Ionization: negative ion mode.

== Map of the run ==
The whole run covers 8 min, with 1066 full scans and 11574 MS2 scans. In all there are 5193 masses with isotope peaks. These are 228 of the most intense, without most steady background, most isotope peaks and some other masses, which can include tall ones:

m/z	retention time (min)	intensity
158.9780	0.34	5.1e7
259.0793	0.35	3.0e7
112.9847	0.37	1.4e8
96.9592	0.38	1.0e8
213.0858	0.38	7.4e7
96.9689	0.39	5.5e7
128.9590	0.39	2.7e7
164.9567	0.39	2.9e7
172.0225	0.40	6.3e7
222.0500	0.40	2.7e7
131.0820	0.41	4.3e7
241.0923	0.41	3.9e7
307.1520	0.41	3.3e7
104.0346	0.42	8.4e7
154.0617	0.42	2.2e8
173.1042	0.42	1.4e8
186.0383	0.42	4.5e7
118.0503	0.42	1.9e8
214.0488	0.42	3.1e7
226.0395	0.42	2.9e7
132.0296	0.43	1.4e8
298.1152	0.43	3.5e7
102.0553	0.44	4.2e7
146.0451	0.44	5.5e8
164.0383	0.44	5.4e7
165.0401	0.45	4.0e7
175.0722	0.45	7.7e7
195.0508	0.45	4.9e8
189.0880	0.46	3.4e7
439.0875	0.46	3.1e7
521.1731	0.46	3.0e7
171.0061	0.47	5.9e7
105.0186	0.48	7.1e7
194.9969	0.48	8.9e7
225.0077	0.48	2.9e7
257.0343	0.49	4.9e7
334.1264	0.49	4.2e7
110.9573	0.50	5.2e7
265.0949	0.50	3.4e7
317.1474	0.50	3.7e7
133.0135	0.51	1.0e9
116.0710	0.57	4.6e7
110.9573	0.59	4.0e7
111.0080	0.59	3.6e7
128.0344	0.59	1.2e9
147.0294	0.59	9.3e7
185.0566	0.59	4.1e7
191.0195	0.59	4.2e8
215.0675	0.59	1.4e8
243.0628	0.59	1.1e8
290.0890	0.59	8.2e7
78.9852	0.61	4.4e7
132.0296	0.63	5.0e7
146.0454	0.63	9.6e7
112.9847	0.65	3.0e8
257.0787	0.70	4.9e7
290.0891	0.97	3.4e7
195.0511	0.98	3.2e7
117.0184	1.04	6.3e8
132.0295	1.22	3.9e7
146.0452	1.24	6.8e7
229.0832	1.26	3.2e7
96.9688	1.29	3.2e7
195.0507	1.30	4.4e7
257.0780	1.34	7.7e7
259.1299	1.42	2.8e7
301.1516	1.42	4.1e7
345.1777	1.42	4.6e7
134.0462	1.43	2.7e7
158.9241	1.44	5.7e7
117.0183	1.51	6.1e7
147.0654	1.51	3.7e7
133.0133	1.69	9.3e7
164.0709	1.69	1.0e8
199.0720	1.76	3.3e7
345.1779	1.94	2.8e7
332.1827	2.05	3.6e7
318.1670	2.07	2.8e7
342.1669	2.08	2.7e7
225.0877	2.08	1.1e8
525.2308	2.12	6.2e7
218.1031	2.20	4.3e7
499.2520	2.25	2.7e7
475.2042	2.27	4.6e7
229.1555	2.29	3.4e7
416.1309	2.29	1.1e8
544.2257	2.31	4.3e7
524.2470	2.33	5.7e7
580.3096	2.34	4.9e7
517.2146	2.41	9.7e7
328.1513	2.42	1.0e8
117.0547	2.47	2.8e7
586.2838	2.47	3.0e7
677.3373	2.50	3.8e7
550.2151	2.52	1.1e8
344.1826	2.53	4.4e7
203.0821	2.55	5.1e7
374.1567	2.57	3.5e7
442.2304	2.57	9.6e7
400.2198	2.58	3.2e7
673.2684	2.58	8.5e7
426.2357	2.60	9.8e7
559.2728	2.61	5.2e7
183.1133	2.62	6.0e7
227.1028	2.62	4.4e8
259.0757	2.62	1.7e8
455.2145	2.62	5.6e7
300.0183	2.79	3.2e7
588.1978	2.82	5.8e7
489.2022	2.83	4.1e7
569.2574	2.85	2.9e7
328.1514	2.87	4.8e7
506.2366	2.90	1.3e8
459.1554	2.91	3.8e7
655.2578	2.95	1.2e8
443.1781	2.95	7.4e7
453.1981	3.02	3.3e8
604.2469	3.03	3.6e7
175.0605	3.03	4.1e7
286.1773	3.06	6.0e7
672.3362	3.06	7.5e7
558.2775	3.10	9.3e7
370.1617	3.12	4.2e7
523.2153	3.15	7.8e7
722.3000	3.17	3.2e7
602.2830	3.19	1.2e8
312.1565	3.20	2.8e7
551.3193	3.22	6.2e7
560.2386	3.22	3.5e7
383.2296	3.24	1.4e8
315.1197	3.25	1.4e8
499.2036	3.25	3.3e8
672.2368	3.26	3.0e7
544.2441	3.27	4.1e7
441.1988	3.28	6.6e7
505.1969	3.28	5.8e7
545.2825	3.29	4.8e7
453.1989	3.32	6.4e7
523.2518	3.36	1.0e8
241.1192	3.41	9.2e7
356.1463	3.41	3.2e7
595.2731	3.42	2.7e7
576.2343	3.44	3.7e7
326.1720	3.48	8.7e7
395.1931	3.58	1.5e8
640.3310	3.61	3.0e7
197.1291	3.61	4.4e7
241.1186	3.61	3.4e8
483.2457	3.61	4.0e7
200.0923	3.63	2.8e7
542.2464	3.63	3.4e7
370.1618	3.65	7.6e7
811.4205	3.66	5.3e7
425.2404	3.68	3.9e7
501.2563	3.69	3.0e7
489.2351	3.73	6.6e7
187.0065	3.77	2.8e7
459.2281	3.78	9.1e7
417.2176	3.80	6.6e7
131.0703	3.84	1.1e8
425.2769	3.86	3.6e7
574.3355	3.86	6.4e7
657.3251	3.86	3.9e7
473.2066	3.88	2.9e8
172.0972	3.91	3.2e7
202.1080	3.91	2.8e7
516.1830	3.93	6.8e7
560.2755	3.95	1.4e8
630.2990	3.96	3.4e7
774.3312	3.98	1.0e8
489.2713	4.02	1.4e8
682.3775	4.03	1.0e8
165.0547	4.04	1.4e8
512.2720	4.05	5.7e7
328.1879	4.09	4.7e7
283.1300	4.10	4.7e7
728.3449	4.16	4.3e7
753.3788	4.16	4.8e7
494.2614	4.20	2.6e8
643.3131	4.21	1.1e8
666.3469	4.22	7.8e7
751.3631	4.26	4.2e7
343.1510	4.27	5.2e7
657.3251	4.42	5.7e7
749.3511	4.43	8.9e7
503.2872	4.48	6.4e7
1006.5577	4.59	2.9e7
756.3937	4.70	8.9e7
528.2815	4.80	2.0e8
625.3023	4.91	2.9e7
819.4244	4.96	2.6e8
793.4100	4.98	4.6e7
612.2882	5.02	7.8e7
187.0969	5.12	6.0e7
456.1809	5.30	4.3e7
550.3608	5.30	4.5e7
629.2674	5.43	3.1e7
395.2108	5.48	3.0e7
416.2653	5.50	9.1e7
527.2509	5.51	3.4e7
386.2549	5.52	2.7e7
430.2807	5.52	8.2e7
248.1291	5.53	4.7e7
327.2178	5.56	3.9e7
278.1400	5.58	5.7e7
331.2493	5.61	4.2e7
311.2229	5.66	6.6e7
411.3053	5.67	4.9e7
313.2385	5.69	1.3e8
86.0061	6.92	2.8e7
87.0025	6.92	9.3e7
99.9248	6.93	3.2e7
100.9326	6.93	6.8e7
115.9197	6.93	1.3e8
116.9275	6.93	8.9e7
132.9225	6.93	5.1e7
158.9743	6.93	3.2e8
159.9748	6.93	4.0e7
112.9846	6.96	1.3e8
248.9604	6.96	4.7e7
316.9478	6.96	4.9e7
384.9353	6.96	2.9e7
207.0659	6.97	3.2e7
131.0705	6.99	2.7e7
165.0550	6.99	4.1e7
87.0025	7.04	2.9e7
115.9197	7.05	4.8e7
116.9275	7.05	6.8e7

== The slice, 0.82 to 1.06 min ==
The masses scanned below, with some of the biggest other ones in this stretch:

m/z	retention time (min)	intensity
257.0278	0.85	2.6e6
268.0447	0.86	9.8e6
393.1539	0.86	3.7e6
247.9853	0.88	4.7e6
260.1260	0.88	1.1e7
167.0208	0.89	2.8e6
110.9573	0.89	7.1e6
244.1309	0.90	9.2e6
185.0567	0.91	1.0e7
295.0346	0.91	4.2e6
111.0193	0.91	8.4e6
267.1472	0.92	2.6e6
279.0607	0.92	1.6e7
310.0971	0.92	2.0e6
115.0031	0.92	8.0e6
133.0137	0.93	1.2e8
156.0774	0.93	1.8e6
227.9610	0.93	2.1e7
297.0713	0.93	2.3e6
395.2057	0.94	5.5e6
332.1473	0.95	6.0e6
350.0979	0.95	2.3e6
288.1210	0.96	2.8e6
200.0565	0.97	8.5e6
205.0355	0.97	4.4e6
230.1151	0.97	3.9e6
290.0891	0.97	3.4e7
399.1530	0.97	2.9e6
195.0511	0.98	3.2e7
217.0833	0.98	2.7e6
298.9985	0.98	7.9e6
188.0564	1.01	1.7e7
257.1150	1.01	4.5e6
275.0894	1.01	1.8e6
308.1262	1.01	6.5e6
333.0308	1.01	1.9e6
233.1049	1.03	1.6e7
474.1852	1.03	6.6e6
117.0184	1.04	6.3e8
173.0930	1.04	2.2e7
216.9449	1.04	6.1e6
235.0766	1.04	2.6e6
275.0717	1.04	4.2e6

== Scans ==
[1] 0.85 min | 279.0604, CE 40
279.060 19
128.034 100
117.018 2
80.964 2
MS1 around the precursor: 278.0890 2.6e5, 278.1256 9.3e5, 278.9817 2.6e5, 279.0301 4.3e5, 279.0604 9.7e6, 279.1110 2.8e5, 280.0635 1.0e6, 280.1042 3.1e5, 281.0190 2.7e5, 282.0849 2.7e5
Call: Ion C10H12N2NaO6-, likely [M+Na-2H]- of C10H14N2O6; structure open. Confidence 0.90. Likely class: Carboxylic acids and derivatives. This ion alone may not settle the call.
Peak formulas, by exact mass: m/z 128.034 C5H6NO3- (loss of C5H6NNaO3); m/z 279.060 C10H12N2NaO6- precursor

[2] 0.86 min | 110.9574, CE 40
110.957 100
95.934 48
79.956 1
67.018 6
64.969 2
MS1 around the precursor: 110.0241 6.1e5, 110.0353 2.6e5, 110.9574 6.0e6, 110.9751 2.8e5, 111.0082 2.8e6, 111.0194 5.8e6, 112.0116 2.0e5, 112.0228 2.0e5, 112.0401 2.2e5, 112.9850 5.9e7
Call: [M-H]- of CH4O2S2; best candidate, uncertain: (sulfanylsulfonyl)methane, CS(=O)(=O)S. Confidence 0.52. Likely class: Sulfonyls. The spectrum may be mixed.
Chance of each structure for CH4O2S2 [M-H]-: (sulfanylsulfonyl)methane, CS(=O)(=O)S (0.52); sulfinosulfanylmethane, CSS(=O)O (0.14); something else (0.34)
Peak formulas, by exact mass: m/z 64.969 HO2S- (loss of CH2S); m/z 110.957 CH3O2S2- precursor

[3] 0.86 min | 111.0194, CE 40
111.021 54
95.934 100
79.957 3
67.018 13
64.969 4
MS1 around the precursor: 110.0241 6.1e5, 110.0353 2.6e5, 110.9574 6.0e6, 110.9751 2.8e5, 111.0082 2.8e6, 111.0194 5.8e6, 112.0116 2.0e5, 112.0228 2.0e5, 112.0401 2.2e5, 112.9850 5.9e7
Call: Reads as inorganic or metal-containing ion. Confidence 0.80. The spectrum may be mixed.

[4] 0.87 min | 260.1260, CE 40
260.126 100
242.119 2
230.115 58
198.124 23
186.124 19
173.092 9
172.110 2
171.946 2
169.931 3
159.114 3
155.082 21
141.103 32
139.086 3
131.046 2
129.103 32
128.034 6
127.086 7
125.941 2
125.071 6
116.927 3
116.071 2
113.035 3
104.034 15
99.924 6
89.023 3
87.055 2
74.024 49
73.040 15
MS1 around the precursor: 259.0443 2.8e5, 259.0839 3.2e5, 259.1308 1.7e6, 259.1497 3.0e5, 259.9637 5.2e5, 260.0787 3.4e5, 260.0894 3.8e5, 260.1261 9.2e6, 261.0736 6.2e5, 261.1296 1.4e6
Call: Precursor loses CH2O to 230.115, C2H2O3 to 186.124. By mass alone: 128.034 C5H6NO3-, 104.034 C3H6NO3-, 89.023 C3H5O3-, 74.024 C2H4NO2-, 73.040 C2H5N2O-. Candidate ion formulas, none certain: C10H18N3O5- 0.16.

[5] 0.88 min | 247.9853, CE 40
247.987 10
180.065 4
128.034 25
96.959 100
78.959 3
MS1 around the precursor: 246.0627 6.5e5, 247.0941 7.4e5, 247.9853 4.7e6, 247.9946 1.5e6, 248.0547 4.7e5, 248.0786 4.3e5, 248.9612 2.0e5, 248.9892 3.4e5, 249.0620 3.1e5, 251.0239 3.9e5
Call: Reads as inorganic or metal-containing ion. Confidence 0.80.

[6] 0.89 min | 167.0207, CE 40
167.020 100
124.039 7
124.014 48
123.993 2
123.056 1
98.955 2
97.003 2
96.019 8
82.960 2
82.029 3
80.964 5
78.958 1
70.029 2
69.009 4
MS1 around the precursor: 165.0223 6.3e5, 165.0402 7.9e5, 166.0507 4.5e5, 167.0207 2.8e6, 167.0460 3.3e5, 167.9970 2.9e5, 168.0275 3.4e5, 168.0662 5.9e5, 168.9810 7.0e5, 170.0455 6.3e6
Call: Best structure, with high confidence: Uric acid, O=c1[nH]c(=O)c2[nH]c(O)nc2[nH]1 (C5H4N4O3, [M-H]-). Confidence 0.92. Likely class: Imidazopyrimidines.
Chance of each structure for C5H4N4O3 [M-H]-: Uric acid, O=c1[nH]c(=O)c2[nH]c(O)nc2[nH]1 (0.92); something else (0.08)
Peak formulas, by exact mass: m/z 69.009 C2HN2O- (loss of C3H2N2O2); m/z 96.019 C3H2N3O- (loss of C2HNO2); m/z 97.003 C3HN2O2- (loss of C2H2N2O); m/z 124.014 C4H2N3O2- (loss of HNCO); m/z 167.020 C5H3N4O3- precursor

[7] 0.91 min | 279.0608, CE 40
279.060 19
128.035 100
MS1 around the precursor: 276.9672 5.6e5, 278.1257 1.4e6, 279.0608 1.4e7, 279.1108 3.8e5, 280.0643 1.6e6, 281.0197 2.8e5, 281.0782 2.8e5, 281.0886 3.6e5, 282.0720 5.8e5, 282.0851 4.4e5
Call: [M+Na-2H]- of C10H14N2O6; a weak lead is PyroGlu-Glu, O=C(O)CCC(NC(=O)C1CCC(=O)N1)C(=O)O or something close to it. Confidence 0.59. Likely class: Carboxylic acids and derivatives. This ion alone may not settle the call.
Peak formulas, by exact mass: m/z 128.035 C5H6NO3- (loss of C5H6NNaO3); m/z 279.060 C10H12N2NaO6- precursor

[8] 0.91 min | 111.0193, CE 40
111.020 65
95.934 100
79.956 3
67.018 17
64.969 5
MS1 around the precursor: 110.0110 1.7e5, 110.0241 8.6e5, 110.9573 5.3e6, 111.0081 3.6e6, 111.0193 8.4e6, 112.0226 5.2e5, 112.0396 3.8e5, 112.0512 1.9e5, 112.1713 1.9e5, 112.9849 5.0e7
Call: Reads as inorganic or metal-containing ion. Confidence 0.80. The spectrum may be mixed.

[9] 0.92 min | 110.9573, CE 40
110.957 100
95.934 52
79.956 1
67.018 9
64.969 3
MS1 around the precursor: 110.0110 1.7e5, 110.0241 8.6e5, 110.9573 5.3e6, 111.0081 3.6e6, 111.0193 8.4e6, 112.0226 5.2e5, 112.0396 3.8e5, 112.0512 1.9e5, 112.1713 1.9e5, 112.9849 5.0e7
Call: [M-H]- of CH4O2S2; best candidate, uncertain: (sulfanylsulfonyl)methane, CS(=O)(=O)S. Confidence 0.51. Likely class: Sulfonyls. The spectrum may be mixed.
Chance of each structure for CH4O2S2 [M-H]-: (sulfanylsulfonyl)methane, CS(=O)(=O)S (0.51); sulfinosulfanylmethane, CSS(=O)O (0.14); something else (0.35)
Peak formulas, by exact mass: m/z 64.969 HO2S- (loss of CH2S); m/z 110.957 CH3O2S2- precursor

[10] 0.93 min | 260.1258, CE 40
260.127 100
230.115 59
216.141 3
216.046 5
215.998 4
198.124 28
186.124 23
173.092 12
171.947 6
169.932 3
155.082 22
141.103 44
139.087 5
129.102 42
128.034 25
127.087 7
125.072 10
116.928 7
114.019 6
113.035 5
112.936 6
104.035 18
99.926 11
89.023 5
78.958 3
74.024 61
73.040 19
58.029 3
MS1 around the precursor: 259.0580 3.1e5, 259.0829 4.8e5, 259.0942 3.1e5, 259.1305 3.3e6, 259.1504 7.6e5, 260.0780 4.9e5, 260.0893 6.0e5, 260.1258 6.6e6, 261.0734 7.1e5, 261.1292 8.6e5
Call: Precursor loses CH2O to 230.115, C2H2O3 to 186.124. By mass alone: 139.087 C7H11N2O-, 128.034 C5H6NO3-, 114.019 C4H4NO3-, 104.035 C3H6NO3-, 89.023 C3H5O3-, 74.024 C2H4NO2-, 73.040 C2H5N2O-, 58.029 C2H4NO-.

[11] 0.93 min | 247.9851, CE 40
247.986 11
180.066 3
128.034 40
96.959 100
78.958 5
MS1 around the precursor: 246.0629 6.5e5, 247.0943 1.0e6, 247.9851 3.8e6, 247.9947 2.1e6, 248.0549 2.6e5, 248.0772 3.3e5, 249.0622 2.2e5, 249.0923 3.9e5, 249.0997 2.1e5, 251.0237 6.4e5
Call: Reads as inorganic or metal-containing ion. Confidence 0.80.

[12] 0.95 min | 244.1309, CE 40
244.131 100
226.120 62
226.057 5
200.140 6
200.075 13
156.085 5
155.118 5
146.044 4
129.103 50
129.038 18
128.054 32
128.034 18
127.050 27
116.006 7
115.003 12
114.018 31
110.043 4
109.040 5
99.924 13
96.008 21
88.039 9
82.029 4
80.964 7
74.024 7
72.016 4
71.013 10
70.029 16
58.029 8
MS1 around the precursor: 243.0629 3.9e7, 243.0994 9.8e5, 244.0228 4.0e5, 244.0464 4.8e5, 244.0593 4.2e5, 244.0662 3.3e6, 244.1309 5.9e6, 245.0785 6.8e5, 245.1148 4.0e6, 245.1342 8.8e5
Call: Precursor loses H2O to 226.120. By mass alone: 155.118 C8H15N2O-, 128.034 C5H6NO3-, 115.003 C4H3O4-, 114.018 C4H4NO3-, 96.008 C4H2NO2-, 88.039 C3H6NO2-, 82.029 C4H4NO-, 74.024 C2H4NO2-, 71.013 C3H3O2-, 70.029 C3H4NO-, 58.029 C2H4NO-.

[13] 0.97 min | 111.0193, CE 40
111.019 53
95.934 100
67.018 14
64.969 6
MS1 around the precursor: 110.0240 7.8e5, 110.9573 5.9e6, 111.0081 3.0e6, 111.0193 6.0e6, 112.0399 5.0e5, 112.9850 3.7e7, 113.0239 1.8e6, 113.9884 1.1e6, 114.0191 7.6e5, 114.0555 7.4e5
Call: Reads as inorganic or metal-containing ion. Confidence 0.80. The spectrum may be mixed.

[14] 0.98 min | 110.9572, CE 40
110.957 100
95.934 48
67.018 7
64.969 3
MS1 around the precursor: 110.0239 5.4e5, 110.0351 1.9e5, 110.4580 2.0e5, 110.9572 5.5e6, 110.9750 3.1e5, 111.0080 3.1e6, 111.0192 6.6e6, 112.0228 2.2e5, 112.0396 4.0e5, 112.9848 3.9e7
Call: [M-H]- of CH4O2S2; best candidate, uncertain: (sulfanylsulfonyl)methane, CS(=O)(=O)S. Confidence 0.51. Likely class: Sulfonyls. The spectrum may be mixed.
Chance of each structure for CH4O2S2 [M-H]-: (sulfanylsulfonyl)methane, CS(=O)(=O)S (0.51); sulfinosulfanylmethane, CSS(=O)O (0.14); something else (0.35)
Peak formulas, by exact mass: m/z 64.969 HO2S- (loss of CH2S); m/z 110.957 CH3O2S2- precursor

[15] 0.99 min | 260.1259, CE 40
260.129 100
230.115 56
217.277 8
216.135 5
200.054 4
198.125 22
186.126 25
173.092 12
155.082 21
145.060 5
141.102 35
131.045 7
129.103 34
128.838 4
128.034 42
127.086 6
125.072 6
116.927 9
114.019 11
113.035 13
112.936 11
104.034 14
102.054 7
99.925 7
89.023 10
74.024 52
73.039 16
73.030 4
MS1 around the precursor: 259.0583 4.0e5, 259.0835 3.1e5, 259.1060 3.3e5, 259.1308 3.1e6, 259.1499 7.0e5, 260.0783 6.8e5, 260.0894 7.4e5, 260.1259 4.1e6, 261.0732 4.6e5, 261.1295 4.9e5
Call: Precursor loses CH2O to 230.115, C2H2O3 to 186.126. By mass alone: 128.034 C5H6NO3-, 114.019 C4H4NO3-, 104.034 C3H6NO3-, 102.054 C4H8NO2-, 89.023 C3H5O3-, 74.024 C2H4NO2-, 73.039 C2H5N2O-.

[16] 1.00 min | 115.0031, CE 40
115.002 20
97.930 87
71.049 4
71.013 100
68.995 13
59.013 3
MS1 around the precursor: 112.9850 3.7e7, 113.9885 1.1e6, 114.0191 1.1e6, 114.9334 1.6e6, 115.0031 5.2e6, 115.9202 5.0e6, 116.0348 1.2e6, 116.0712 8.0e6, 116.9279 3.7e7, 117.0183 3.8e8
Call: The ion is C4H3O4-. Possibly formed in the source. Confidence 0.99.
Peak formulas, by exact mass: m/z 71.013 C3H3O2- (loss of CO2); m/z 115.002 C4H3O4- precursor

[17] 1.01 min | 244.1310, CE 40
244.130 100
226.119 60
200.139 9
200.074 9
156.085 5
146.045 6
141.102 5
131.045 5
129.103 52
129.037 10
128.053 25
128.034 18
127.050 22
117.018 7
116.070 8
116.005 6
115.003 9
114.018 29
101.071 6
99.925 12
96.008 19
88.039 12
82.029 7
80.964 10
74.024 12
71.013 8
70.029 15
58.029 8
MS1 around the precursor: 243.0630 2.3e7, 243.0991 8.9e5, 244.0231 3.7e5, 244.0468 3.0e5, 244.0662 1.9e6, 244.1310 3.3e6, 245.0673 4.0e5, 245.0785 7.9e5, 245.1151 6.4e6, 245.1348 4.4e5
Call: Ion C10H18N3O4-, likely [M-H]- of C10H19N3O4; structure open. Confidence 0.90. Likely class: Carboxylic acids and derivatives. This scan alone may not settle the call.
Chance of each structure for C10H19N3O4 [M-H]-: leucylasparagine, CC(C)CC(N)C(=O)NC(CC(N)=O)C(=O)O (0.23); Ile-Asn, CCC(C)C(N)C(=O)NC(CC(N)=O)C(=O)O (0.15); something else (0.62)
Peak formulas, by exact mass: m/z 58.029 C2H4NO- (loss of C8H14N2O3); m/z 70.029 C3H4NO- (loss of C7H14N2O3); m/z 71.013 C3H3O2- (loss of C7H15N3O2); m/z 74.024 C2H4NO2- (loss of C8H14N2O2); m/z 82.029 C4H4NO- (loss of C6H14N2O3); m/z 88.039 C3H6NO2- (loss of C7H12N2O2); m/z 96.008 C4H2NO2- (loss of C6H16N2O2); m/z 101.071 C4H9N2O- (loss of C6H9NO3); m/z 114.018 C4H4NO3- (loss of C6H14N2O); m/z 115.003 C4H3O4- (loss of C6H15N3); m/z 116.070 C5H10NO2- (loss of C5H8N2O2); m/z 117.018 C4H5O4- (loss of C6H13N3); m/z 127.050 C5H7N2O2- (loss of C5H11NO2); m/z 128.034 C5H6NO3- (loss of C5H12N2O); m/z 129.103 C6H13N2O- (loss of C4H5NO3); m/z 131.045 C4H7N2O3- (loss of C6H11NO); m/z 141.102 C7H13N2O- (loss of C3H5NO3); m/z 146.045 C5H8NO4- (loss of C5H10N2); m/z 200.139 C9H18N3O2- (loss of CO2); m/z 226.119 C10H16N3O3- (loss of H2O); m/z 244.130 C10H18N3O4- precursor

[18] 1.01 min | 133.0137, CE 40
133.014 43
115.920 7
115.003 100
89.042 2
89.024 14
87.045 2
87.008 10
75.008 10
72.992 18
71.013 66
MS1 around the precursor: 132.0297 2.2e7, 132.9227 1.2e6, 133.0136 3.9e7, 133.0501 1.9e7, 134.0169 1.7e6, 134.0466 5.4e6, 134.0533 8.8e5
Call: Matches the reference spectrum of Malic acid. Formula C4H6O5, ion [M-H]-, structure O=C(O)CC(O)C(=O)O. Belongs to Organic acids and derivatives > Hydroxy acids and derivatives.
Peak formulas, by exact mass: m/z 71.013 C3H3O2- (loss of CH2O3); m/z 72.992 C2HO3- (loss of C2H4O2); m/z 87.008 C3H3O3- (loss of CH2O2); m/z 89.024 C3H5O3- (loss of CO2); m/z 115.003 C4H3O4- (loss of H2O); m/z 133.014 C4H5O5- precursor

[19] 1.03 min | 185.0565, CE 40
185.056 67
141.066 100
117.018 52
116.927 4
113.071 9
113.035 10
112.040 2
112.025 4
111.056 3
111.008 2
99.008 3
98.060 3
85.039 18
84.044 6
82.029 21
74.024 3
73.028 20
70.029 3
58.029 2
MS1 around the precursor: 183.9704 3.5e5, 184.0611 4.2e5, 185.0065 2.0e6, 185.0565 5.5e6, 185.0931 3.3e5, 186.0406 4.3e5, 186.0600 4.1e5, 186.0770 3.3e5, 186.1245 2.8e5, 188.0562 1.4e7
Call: Ion C7H9N2O4-, likely [M-H]- of C7H10N2O4; structure open. Confidence 0.99. Likely class: Carboxylic acids and derivatives.
Chance of each structure for C7H10N2O4 [M-H]-: Pyroglutamylglycine, O=C(O)CNC(=O)C1CCC(O)=N1 (0.19); O=C(O)CCC1NC(=O)CNC1=O (0.05); something else (0.76)
Peak formulas, by exact mass: m/z 73.028 C3H5O2- (loss of C4H4N2O2); m/z 82.029 C4H4NO- (loss of C3H5NO3); m/z 84.044 C4H6NO- (loss of C3H3NO3); m/z 85.039 C3H5N2O- (loss of C4H4O3); m/z 113.035 C4H5N2O2- (loss of C3H4O2); m/z 113.071 C5H9N2O- (loss of C2O3); m/z 117.018 C4H5O4- (loss of C3H4N2); m/z 141.066 C6H9N2O2- (loss of CO2); m/z 185.056 C7H9N2O4- precursor

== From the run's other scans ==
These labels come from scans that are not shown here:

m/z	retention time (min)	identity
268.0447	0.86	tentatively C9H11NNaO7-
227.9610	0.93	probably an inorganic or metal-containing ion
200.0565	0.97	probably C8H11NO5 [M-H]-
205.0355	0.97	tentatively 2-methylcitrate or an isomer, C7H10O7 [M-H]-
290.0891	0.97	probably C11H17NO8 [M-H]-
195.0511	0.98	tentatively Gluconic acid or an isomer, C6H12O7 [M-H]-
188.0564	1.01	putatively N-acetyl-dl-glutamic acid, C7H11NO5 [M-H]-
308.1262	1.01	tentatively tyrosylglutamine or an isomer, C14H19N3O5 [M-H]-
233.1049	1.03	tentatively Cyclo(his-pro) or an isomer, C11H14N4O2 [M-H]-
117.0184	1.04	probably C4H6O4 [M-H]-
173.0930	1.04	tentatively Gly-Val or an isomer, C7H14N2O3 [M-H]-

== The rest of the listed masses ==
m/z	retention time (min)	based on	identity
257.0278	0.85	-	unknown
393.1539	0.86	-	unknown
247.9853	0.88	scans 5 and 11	probably an inorganic or metal-containing ion
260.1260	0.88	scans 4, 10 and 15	unknown
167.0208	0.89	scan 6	Uric acid, C5H4N4O3 [M-H]-
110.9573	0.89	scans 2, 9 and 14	tentatively (sulfanylsulfonyl)methane, CH4O2S2 [M-H]- (the spectrum may be mixed)
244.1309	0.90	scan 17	probably C10H19N3O4 [M-H]-
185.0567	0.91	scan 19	probably C7H10N2O4 [M-H]-
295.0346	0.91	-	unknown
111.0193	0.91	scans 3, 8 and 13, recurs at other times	probably an inorganic or metal-containing ion (perhaps background, or a peak's tail)
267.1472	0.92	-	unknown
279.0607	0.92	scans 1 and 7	tentatively PyroGlu-Glu or an isomer, C10H14N2O6 [M+Na-2H]-
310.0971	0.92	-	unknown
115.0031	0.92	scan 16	C4H3O4-
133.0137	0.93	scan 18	putatively Malic acid, C4H6O5 [M-H]-
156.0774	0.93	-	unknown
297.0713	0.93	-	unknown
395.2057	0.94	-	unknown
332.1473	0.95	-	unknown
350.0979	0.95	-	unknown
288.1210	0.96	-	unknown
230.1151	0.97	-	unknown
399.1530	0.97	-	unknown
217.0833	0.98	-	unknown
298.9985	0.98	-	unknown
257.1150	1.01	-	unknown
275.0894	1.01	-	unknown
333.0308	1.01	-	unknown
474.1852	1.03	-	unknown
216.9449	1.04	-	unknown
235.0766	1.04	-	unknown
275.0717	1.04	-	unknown